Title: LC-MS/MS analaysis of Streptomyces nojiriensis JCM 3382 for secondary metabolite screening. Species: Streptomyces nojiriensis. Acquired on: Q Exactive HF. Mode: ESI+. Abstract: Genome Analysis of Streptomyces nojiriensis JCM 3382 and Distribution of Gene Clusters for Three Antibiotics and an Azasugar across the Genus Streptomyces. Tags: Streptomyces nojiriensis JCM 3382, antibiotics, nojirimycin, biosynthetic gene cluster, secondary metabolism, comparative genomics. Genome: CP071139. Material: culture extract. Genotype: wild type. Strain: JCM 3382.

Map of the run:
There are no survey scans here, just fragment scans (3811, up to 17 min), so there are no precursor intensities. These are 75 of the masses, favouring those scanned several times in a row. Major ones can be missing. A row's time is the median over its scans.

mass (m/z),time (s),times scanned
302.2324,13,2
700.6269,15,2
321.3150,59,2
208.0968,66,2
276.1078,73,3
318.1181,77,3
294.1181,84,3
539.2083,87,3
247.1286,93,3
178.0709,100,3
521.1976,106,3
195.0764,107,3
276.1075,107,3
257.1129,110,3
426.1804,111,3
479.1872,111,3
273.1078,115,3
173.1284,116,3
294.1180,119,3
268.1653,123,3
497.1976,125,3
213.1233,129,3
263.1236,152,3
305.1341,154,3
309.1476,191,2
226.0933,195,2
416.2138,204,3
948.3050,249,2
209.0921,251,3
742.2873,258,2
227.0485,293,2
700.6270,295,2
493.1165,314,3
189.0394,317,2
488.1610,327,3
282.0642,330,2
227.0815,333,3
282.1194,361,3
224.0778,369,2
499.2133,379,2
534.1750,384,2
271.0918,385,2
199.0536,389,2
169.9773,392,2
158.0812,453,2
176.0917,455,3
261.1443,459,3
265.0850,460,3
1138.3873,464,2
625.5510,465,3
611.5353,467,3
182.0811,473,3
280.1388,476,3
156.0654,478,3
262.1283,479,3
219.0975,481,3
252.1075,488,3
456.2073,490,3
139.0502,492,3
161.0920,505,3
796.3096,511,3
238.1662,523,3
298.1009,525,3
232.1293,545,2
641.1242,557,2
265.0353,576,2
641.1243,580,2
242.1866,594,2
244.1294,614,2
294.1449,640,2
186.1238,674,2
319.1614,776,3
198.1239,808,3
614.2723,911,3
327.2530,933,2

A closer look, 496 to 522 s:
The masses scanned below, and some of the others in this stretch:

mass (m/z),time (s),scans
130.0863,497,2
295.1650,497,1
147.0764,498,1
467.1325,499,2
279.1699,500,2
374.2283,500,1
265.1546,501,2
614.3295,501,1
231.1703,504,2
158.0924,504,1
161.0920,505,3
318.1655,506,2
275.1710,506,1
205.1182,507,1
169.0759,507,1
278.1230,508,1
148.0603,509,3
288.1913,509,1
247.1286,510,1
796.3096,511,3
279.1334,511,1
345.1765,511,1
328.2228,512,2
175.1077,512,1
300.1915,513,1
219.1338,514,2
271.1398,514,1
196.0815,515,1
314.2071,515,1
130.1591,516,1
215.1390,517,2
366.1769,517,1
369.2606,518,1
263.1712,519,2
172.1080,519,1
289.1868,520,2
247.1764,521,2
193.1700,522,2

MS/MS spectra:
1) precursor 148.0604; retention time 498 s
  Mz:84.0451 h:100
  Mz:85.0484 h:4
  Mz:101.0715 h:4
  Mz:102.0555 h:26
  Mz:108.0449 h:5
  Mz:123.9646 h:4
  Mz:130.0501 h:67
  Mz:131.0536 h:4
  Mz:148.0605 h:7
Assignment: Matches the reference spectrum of glutamic acid. Formula C5H9NO4, ion [M+H]+, structure O=C(O)CCC(N)C(=O)O.
Assigned peaks:
- 84.0451 = C4H6NO+ (loss of CH2O2 + H2O)
- 102.0555 = C4H8NO2+ (loss of CH2O2)
- 130.0501 = C5H8NO3+ (loss of H2O)
- 148.0605 = C5H10NO4+ precursor

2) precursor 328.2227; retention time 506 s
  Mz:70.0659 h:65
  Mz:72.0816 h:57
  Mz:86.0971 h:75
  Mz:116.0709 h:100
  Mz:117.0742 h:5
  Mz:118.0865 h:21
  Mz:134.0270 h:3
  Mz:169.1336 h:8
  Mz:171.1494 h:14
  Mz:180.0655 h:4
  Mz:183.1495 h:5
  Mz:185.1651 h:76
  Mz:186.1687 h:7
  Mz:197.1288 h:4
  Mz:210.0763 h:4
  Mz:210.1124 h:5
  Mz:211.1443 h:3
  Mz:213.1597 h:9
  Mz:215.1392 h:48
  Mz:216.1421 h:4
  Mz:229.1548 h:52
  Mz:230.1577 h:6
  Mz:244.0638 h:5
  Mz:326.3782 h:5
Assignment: Likely formula C16H29N3O4 ([M+H]+, ion C16H30N3O4+). (p = 0.96). Likely class: Carboxylic acids and derivatives.
Possible structures for C16H29N3O4 [M+H]+ (probability):
- Ile-Val-Pro, CCC(C)C(N)C(=O)NC(C(=O)N1CCCC1C(=O)O)C(C)C: 0.14
- Leu-Val-Pro, CC(C)CC(N)C(=O)NC(C(=O)N1CCCC1C(=O)O)C(C)C: 0.06
- Val-Ile-Pro, CCC(C)C(NC(=O)C(N)C(C)C)C(=O)N1CCCC1C(=O)O: 0.06
- something else: 0.74
Assigned peaks:
- 70.0659 = C4H8N+
- 72.0816 = C4H10N+
- 86.0971 = C5H12N+
- 116.0709 = C5H10NO2+
- 118.0865 = C5H12NO2+
- 169.1336 = C9H17N2O+
- 171.1494 = C9H19N2O+
- 183.1495 = C10H19N2O+
- 185.1651 = C10H21N2O+
- 210.1124 = C11H16NO3+
- 213.1597 = C11H21N2O2+
- 215.1392 = C10H19N2O3+
- 229.1548 = C11H21N2O3+ (loss of C5H9NO)

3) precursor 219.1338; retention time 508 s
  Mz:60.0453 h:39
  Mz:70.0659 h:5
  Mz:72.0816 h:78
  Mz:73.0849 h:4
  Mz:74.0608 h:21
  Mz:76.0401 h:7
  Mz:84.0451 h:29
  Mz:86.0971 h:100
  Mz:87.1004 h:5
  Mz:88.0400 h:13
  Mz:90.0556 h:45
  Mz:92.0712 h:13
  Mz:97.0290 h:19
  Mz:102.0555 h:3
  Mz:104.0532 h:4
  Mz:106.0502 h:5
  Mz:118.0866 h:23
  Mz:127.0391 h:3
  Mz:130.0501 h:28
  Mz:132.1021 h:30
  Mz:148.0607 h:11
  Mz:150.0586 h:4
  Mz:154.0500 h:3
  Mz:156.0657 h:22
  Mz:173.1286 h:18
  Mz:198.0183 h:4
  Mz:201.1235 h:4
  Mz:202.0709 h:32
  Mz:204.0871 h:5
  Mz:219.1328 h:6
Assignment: Likely formula C9H18N2O4 ([M+H]+, ion C9H19N2O4+). (p = 0.93). Likely class: Carboxylic acids and derivatives.
Possible structures for C9H18N2O4 [M+H]+ (probability):
- Ser-Ile, CCC(C)C(NC(=O)C(N)CO)C(=O)O: 0.08
- Serylleucine, CC(C)CC(NC(=O)C(N)CO)C(=O)O: 0.05
- something else: 0.87
Assigned peaks:
- 60.0453 = C2H6NO+
- 70.0659 = C4H8N+
- 72.0816 = C4H10N+
- 74.0608 = C3H8NO+
- 76.0401 = C2H6NO2+
- 84.0451 = C4H6NO+
- 86.0971 = C5H12N+
- 88.0400 = C3H6NO2+
- 90.0556 = C3H8NO2+
- 92.0712 = C3H10NO2+
- 97.0290 = C5H5O2+
- 106.0502 = C3H8NO3+
- 118.0866 = C5H12NO2+
- 130.0501 = C5H8NO3+ (loss of C4H11NO)
- 132.1021 = C6H14NO2+ (loss of C3H5NO2)
- 148.0607 = C5H10NO4+ (loss of C4H9N)
- 156.0657 = C7H10NO3+
- 173.1286 = C8H17N2O2+ (loss of CH2O2)
- 201.1235 = C9H17N2O3+ (loss of H2O)
- 219.1328 = C9H19N2O4+ precursor

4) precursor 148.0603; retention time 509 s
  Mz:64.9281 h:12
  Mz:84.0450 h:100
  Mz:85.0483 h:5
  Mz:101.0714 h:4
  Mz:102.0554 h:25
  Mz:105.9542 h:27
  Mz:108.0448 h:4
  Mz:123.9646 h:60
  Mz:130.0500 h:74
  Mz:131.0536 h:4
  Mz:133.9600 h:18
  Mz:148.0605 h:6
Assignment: [M+H]+ of C5H9NO4: glutamic acid, NC(CCC(=O)O)C(=O)O. (p = 0.94).
Possible structures for C5H9NO4 [M+H]+ (probability):
- glutamic acid, NC(CCC(=O)O)C(=O)O: 0.94
- something else: 0.06
Assigned peaks:
- 84.0450 = C4H6NO+ (loss of CH2O2 + H2O)
- 102.0554 = C4H8NO2+ (loss of CH2O2)
- 130.0500 = C5H8NO3+ (loss of H2O)
- 148.0605 = C5H10NO4+ precursor

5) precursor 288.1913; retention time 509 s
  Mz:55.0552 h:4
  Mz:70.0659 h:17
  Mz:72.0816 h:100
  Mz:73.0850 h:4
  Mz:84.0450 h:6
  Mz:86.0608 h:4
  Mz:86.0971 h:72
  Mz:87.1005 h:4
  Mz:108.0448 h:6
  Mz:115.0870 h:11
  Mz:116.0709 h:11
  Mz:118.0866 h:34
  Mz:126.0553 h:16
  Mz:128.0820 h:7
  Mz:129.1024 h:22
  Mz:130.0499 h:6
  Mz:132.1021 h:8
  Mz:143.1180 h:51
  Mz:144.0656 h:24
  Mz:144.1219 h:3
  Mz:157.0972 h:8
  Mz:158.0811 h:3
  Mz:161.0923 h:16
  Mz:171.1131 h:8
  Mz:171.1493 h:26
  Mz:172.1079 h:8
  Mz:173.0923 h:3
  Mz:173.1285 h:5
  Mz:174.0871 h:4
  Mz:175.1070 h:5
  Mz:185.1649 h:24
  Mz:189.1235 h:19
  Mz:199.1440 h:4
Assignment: Likely formula C13H25N3O4 ([M+H]+, ion C13H26N3O4+). (p = 0.82).
Possible structures for C13H25N3O4 [M+H]+ (probability):
- Gly-Ile-Val, CCC(C)C(NC(=O)CN)C(=O)NC(C(=O)O)C(C)C: 0.14
- Val-Gly-Ile, CCC(C)C(NC(=O)CNC(=O)C(N)C(C)C)C(=O)O: 0.07
- Ile-Gly-Val, CCC(C)C(N)C(=O)NCC(=O)NC(C(=O)O)C(C)C: 0.04
- Gly-Leu-Val, CC(C)CC(NC(=O)CN)C(=O)NC(C(=O)O)C(C)C: 0.04
- something else: 0.71
Assigned peaks:
- 70.0659 = C4H8N+
- 72.0816 = C4H10N+
- 84.0450 = C4H6NO+
- 86.0971 = C5H12N+
- 108.0448 = C6H6NO+
- 115.0870 = C5H11N2O+
- 116.0709 = C5H10NO2+
- 118.0866 = C5H12NO2+
- 126.0553 = C6H8NO2+
- 128.0820 = C5H10N3O+
- 129.1024 = C6H13N2O+
- 130.0499 = C5H8NO3+
- 132.1021 = C6H14NO2+
- 143.1180 = C7H15N2O+
- 144.0656 = C6H10NO3+
- 157.0972 = C7H13N2O2+
- 161.0923 = C6H13N2O3+
- 171.1131 = C8H15N2O2+
- 171.1493 = C9H19N2O+
- 172.1079 = C7H14N3O2+
- 173.1285 = C8H17N2O2+
- 185.1649 = C10H21N2O+
- 189.1235 = C8H17N2O3+ (loss of C5H9NO)
- 199.1440 = C10H19N2O2+ (loss of C3H7NO2)

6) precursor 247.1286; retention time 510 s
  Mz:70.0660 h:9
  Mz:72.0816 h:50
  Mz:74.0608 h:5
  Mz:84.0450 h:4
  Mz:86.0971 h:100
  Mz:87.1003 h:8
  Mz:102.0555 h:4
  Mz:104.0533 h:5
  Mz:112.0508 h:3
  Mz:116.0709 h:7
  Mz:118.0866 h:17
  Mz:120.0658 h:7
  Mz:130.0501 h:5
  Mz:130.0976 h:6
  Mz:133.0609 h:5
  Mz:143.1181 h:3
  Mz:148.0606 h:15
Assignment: Likely formula C10H18N2O5 ([M+H]+, ion C10H19N2O5+). (p = 0.94). Likely class: Carboxylic acids and derivatives.
Assigned peaks:
- 70.0660 = C4H8N+
- 72.0816 = C4H10N+
- 74.0608 = C3H8NO+
- 84.0450 = C4H6NO+
- 86.0971 = C5H12N+
- 116.0709 = C5H10NO2+
- 118.0866 = C5H12NO2+
- 120.0658 = C4H10NO3+
- 130.0501 = C5H8NO3+
- 133.0609 = C4H9N2O3+
- 148.0606 = C5H10NO4+ (loss of C5H9NO)

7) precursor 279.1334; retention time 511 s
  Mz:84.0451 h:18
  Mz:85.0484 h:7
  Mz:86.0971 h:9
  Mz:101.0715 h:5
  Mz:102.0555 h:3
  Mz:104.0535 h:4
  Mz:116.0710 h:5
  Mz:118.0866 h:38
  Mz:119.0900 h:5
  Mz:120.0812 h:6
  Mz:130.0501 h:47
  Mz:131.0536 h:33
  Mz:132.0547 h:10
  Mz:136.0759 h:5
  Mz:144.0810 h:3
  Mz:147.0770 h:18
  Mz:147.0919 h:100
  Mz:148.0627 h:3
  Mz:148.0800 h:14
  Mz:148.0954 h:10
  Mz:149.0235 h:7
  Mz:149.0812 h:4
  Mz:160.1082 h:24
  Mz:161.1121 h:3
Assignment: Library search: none. Tentative formulas, best first: C14H19N2O4+, score 0.16. Losses from the precursor: C5H8O4 to 147.0919. Low-mass fragments fit 160.1082 C6H14N3O2+, 149.0235 C8H5O3+, 147.0919 C9H11N2+, 147.0770 C5H11N2O3+, 136.0759 C8H10NO+, 130.0501 C5H8NO3+, 120.0812 C8H10N+, 118.0866 C5H12NO2+, 101.0715 C4H9N2O+, 86.0971 C5H12N+, 84.0451 C4H6NO+. Possible markers: 84.0451 (glutamate or glutamine fragment).

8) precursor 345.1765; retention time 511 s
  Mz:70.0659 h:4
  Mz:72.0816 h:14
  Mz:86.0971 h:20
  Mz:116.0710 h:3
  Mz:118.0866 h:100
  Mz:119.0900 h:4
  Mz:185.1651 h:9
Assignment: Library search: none. Tentative formulas, best first: C14H25N4O6+, score 0.61. Top candidate: [M+H]+ of C14H24N4O6. Assuming C14H25N4O6+: fragments: 185.1651 C10H21N2O+, 118.0866 C5H12NO2+, 86.0971 C5H12N+, 72.0816 C4H10N+, 70.0659 C4H8N+.

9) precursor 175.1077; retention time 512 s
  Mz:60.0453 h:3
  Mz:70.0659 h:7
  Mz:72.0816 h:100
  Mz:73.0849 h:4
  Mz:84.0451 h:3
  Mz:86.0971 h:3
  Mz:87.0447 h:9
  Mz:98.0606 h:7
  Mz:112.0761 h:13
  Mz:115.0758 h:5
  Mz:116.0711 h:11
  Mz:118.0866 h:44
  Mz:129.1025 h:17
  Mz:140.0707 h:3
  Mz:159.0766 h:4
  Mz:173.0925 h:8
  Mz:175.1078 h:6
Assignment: [M+H]+ of C7H14N2O3; probably Gly-Val, CC(C)C(NC(=O)CN)C(=O)O or a near isomer. (p = 0.77). Likely class: Carboxylic acids and derivatives.
Assigned peaks:
- 70.0659 = C4H8N+
- 72.0816 = C4H10N+
- 87.0447 = C4H7O2+ (loss of C3H8N2O)
- 98.0606 = C5H8NO+ (loss of C2H7NO2)
- 112.0761 = C6H10NO+ (loss of CH5NO2)
- 115.0758 = C6H11O2+ (loss of CH4N2O)
- 116.0711 = C5H10NO2+ (loss of C2H5NO)
- 118.0866 = C5H12NO2+ (loss of C2H3NO)
- 129.1025 = C6H13N2O+ (loss of CH2O2)
- 159.0766 = C6H11N2O3+ (loss of CH4)
- 175.1078 = C7H15N2O3+ precursor

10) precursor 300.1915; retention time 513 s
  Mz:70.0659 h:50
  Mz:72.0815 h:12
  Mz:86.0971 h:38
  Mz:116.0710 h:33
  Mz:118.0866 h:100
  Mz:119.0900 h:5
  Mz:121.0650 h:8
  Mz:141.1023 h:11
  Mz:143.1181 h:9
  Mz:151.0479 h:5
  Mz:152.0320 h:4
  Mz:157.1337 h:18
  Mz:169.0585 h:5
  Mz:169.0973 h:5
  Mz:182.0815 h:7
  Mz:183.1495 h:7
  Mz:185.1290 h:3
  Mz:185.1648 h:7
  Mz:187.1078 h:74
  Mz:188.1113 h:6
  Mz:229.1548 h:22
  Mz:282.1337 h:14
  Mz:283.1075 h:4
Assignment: Likely formula C14H25N3O4 ([M+H]+, ion C14H26N3O4+). (p = 0.96).
Assigned peaks:
- 70.0659 = C4H8N+
- 72.0815 = C4H10N+
- 86.0971 = C5H12N+
- 116.0710 = C5H10NO2+
- 118.0866 = C5H12NO2+
- 121.0650 = C8H9O+
- 141.1023 = C7H13N2O+
- 143.1181 = C7H15N2O+
- 157.1337 = C8H17N2O+
- 169.0973 = C8H13N2O2+
- 182.0815 = C9H12NO3+
- 183.1495 = C10H19N2O+
- 185.1648 = C10H21N2O+
- 187.1078 = C8H15N2O3+
- 229.1548 = C11H21N2O3+ (loss of C3H5NO)

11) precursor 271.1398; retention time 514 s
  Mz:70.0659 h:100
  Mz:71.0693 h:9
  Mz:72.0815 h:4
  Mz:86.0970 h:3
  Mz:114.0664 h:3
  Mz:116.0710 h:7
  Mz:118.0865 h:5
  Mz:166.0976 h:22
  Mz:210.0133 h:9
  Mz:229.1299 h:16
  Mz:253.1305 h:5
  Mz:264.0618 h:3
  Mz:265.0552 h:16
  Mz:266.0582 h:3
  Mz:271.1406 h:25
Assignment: Likely formula C11H18N4O4 ([M+H]+, ion C11H19N4O4+). (p = 0.92). Likely class: Carboxylic acids and derivatives.
Possible structures for C11H18N4O4 [M+H]+ (probability):
- CC(=O)NC(CCCNc1nc(O)c(C)[nH]1)C(=O)O: 0.48
- something else: 0.52
Assigned peaks:
- 70.0659 = C4H8N+
- 116.0710 = C5H10NO2+
- 118.0865 = C5H12NO2+
- 166.0976 = C8H12N3O+
- 229.1299 = C9H17N4O3+ (loss of C2H2O)
- 253.1305 = C11H17N4O3+ (loss of H2O)
- 271.1406 = C11H19N4O4+ precursor

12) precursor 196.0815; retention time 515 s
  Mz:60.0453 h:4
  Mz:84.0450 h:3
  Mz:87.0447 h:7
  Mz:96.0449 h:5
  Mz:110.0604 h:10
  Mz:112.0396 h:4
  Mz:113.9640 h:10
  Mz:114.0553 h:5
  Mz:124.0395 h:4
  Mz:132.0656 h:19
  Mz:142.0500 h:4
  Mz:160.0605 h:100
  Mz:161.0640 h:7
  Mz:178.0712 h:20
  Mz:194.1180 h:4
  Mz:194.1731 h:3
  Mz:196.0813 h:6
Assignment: Likely formula C6H13NO6 ([M+H]+, ion C6H14NO6+). (p = 1.00).
Possible structures for C6H13NO6 [M+H]+ (probability):
- Glucosaminate, NC(C(=O)O)C(O)C(O)C(O)CO: 0.46
- 5-amino-2,3,4,6-tetrahydroxyhexanoic acid, NC(CO)C(O)C(O)C(O)C(=O)O: 0.06
- 3-amino-6-(dihydroxymethyl)oxane-2,4,5-triol, NC1C(O)OC(C(O)O)C(O)C1O: 0.05
- 2-(hydroxymethyl)piperidine-2,3,4,5,6-pentol, OCC1(O)NC(O)C(O)C(O)C1O: 0.04
- something else: 0.39
Assigned peaks:
- 60.0453 = C2H6NO+
- 87.0447 = C4H7O2+
- 96.0449 = C5H6NO+
- 112.0396 = C5H6NO2+
- 114.0553 = C5H8NO2+
- 132.0656 = C5H10NO3+ (loss of CH2O2 + H2O)
- 160.0605 = C6H10NO4+ (loss of 2 H2O)
- 178.0712 = C6H12NO5+ (loss of H2O)
- 196.0813 = C6H14NO6+ precursor

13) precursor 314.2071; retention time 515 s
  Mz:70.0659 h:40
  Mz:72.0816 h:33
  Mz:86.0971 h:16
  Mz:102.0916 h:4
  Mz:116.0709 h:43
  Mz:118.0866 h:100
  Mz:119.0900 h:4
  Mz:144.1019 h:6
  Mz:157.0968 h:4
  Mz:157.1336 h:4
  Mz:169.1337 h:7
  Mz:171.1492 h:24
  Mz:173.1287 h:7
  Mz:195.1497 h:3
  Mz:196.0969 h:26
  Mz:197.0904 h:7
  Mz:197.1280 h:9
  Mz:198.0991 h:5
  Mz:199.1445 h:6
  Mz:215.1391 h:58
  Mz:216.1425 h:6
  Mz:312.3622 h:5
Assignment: Likely formula C15H27N3O4 ([M+H]+, ion C15H28N3O4+). (p = 0.98).
Possible structures for C15H27N3O4 [M+H]+ (probability):
- Val-Val-Pro, CC(C)C(N)C(=O)NC(C(=O)N1CCCC1C(=O)O)C(C)C: 0.44
- Pro-Val-Val, CC(C)C(NC(=O)C(NC(=O)C1CCCN1)C(C)C)C(=O)O: 0.04
- Val-Pro-Val, CC(C)C(N)C(=O)N1CCCC1C(=O)NC(C(=O)O)C(C)C: 0.03
- something else: 0.49
Assigned peaks:
- 70.0659 = C4H8N+
- 72.0816 = C4H10N+
- 86.0971 = C5H12N+
- 116.0709 = C5H10NO2+
- 118.0866 = C5H12NO2+
- 144.1019 = C7H14NO2+
- 157.1336 = C8H17N2O+
- 169.1337 = C9H17N2O+
- 171.1492 = C9H19N2O+
- 173.1287 = C8H17N2O2+
- 196.0969 = C10H14NO3+
- 199.1445 = C10H19N2O2+
- 215.1391 = C10H19N2O3+ (loss of C5H9NO)

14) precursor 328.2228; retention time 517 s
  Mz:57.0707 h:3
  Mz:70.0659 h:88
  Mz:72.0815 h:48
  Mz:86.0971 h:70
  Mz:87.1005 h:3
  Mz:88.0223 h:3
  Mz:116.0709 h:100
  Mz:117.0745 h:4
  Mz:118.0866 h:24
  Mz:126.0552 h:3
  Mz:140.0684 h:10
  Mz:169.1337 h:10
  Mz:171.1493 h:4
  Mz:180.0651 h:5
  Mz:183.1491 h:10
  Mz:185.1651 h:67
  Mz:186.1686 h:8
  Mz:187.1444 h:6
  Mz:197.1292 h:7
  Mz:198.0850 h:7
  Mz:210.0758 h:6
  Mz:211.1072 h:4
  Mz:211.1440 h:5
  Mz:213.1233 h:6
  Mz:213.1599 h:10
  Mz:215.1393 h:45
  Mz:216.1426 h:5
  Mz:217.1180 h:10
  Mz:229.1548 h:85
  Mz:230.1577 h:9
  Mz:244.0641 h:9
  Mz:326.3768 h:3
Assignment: Likely formula C16H29N3O4 ([M+H]+, ion C16H30N3O4+). (p = 0.96). Likely class: Carboxylic acids and derivatives.
Possible structures for C16H29N3O4 [M+H]+ (probability):
- Ile-Val-Pro, CCC(C)C(N)C(=O)NC(C(=O)N1CCCC1C(=O)O)C(C)C: 0.14
- Leu-Val-Pro, CC(C)CC(N)C(=O)NC(C(=O)N1CCCC1C(=O)O)C(C)C: 0.06
- Val-Ile-Pro, CCC(C)C(NC(=O)C(N)C(C)C)C(=O)N1CCCC1C(=O)O: 0.06
- something else: 0.74
Assigned peaks:
- 70.0659 = C4H8N+
- 72.0815 = C4H10N+
- 86.0971 = C5H12N+
- 116.0709 = C5H10NO2+
- 118.0866 = C5H12NO2+
- 169.1337 = C9H17N2O+
- 171.1493 = C9H19N2O+
- 183.1491 = C10H19N2O+
- 185.1651 = C10H21N2O+
- 187.1444 = C9H19N2O2+
- 197.1292 = C10H17N2O2+
- 211.1440 = C11H19N2O2+
- 213.1233 = C10H17N2O3+
- 213.1599 = C11H21N2O2+
- 215.1393 = C10H19N2O3+
- 229.1548 = C11H21N2O3+ (loss of C5H9NO)

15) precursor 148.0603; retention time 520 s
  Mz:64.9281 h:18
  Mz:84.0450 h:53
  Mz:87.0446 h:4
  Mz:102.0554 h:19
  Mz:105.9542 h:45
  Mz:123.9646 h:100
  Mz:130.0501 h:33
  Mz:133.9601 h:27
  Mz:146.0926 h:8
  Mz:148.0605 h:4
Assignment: [M+H]+ of C5H9NO4: glutamic acid, NC(CCC(=O)O)C(=O)O. Much of the strong signal is not assigned to this ion.

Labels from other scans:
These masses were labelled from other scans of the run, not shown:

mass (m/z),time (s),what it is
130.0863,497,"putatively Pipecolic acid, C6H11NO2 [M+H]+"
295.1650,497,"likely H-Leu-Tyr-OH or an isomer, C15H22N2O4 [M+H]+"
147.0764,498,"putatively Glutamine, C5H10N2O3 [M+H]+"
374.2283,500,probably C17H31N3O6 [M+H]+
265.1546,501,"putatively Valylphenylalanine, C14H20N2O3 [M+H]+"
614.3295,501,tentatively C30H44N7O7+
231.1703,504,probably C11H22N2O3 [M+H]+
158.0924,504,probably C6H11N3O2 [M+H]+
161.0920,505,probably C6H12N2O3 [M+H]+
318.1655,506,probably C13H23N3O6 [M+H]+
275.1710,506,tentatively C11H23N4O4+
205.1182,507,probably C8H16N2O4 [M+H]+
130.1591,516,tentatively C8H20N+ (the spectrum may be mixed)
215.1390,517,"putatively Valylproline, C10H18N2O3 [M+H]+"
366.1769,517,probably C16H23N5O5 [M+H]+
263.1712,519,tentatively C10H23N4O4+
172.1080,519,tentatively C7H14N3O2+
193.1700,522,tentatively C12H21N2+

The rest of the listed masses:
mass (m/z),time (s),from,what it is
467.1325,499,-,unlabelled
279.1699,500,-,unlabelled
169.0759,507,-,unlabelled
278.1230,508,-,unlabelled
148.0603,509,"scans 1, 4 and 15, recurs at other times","putatively glutamic acid, C5H9NO4 [M+H]+ (perhaps background, or a peak's tail)"
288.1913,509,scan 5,probably C13H25N3O4 [M+H]+
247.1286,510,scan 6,probably C10H18N2O5 [M+H]+
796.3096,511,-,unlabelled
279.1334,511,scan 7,unlabelled
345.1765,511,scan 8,unlabelled
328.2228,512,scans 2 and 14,probably C16H29N3O4 [M+H]+
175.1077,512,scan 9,"likely Gly-Val or an isomer, C7H14N2O3 [M+H]+"
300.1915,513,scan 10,probably C14H25N3O4 [M+H]+
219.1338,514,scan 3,probably C9H18N2O4 [M+H]+
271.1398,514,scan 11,probably C11H18N4O4 [M+H]+
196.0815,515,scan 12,probably C6H13NO6 [M+H]+
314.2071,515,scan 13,probably C15H27N3O4 [M+H]+
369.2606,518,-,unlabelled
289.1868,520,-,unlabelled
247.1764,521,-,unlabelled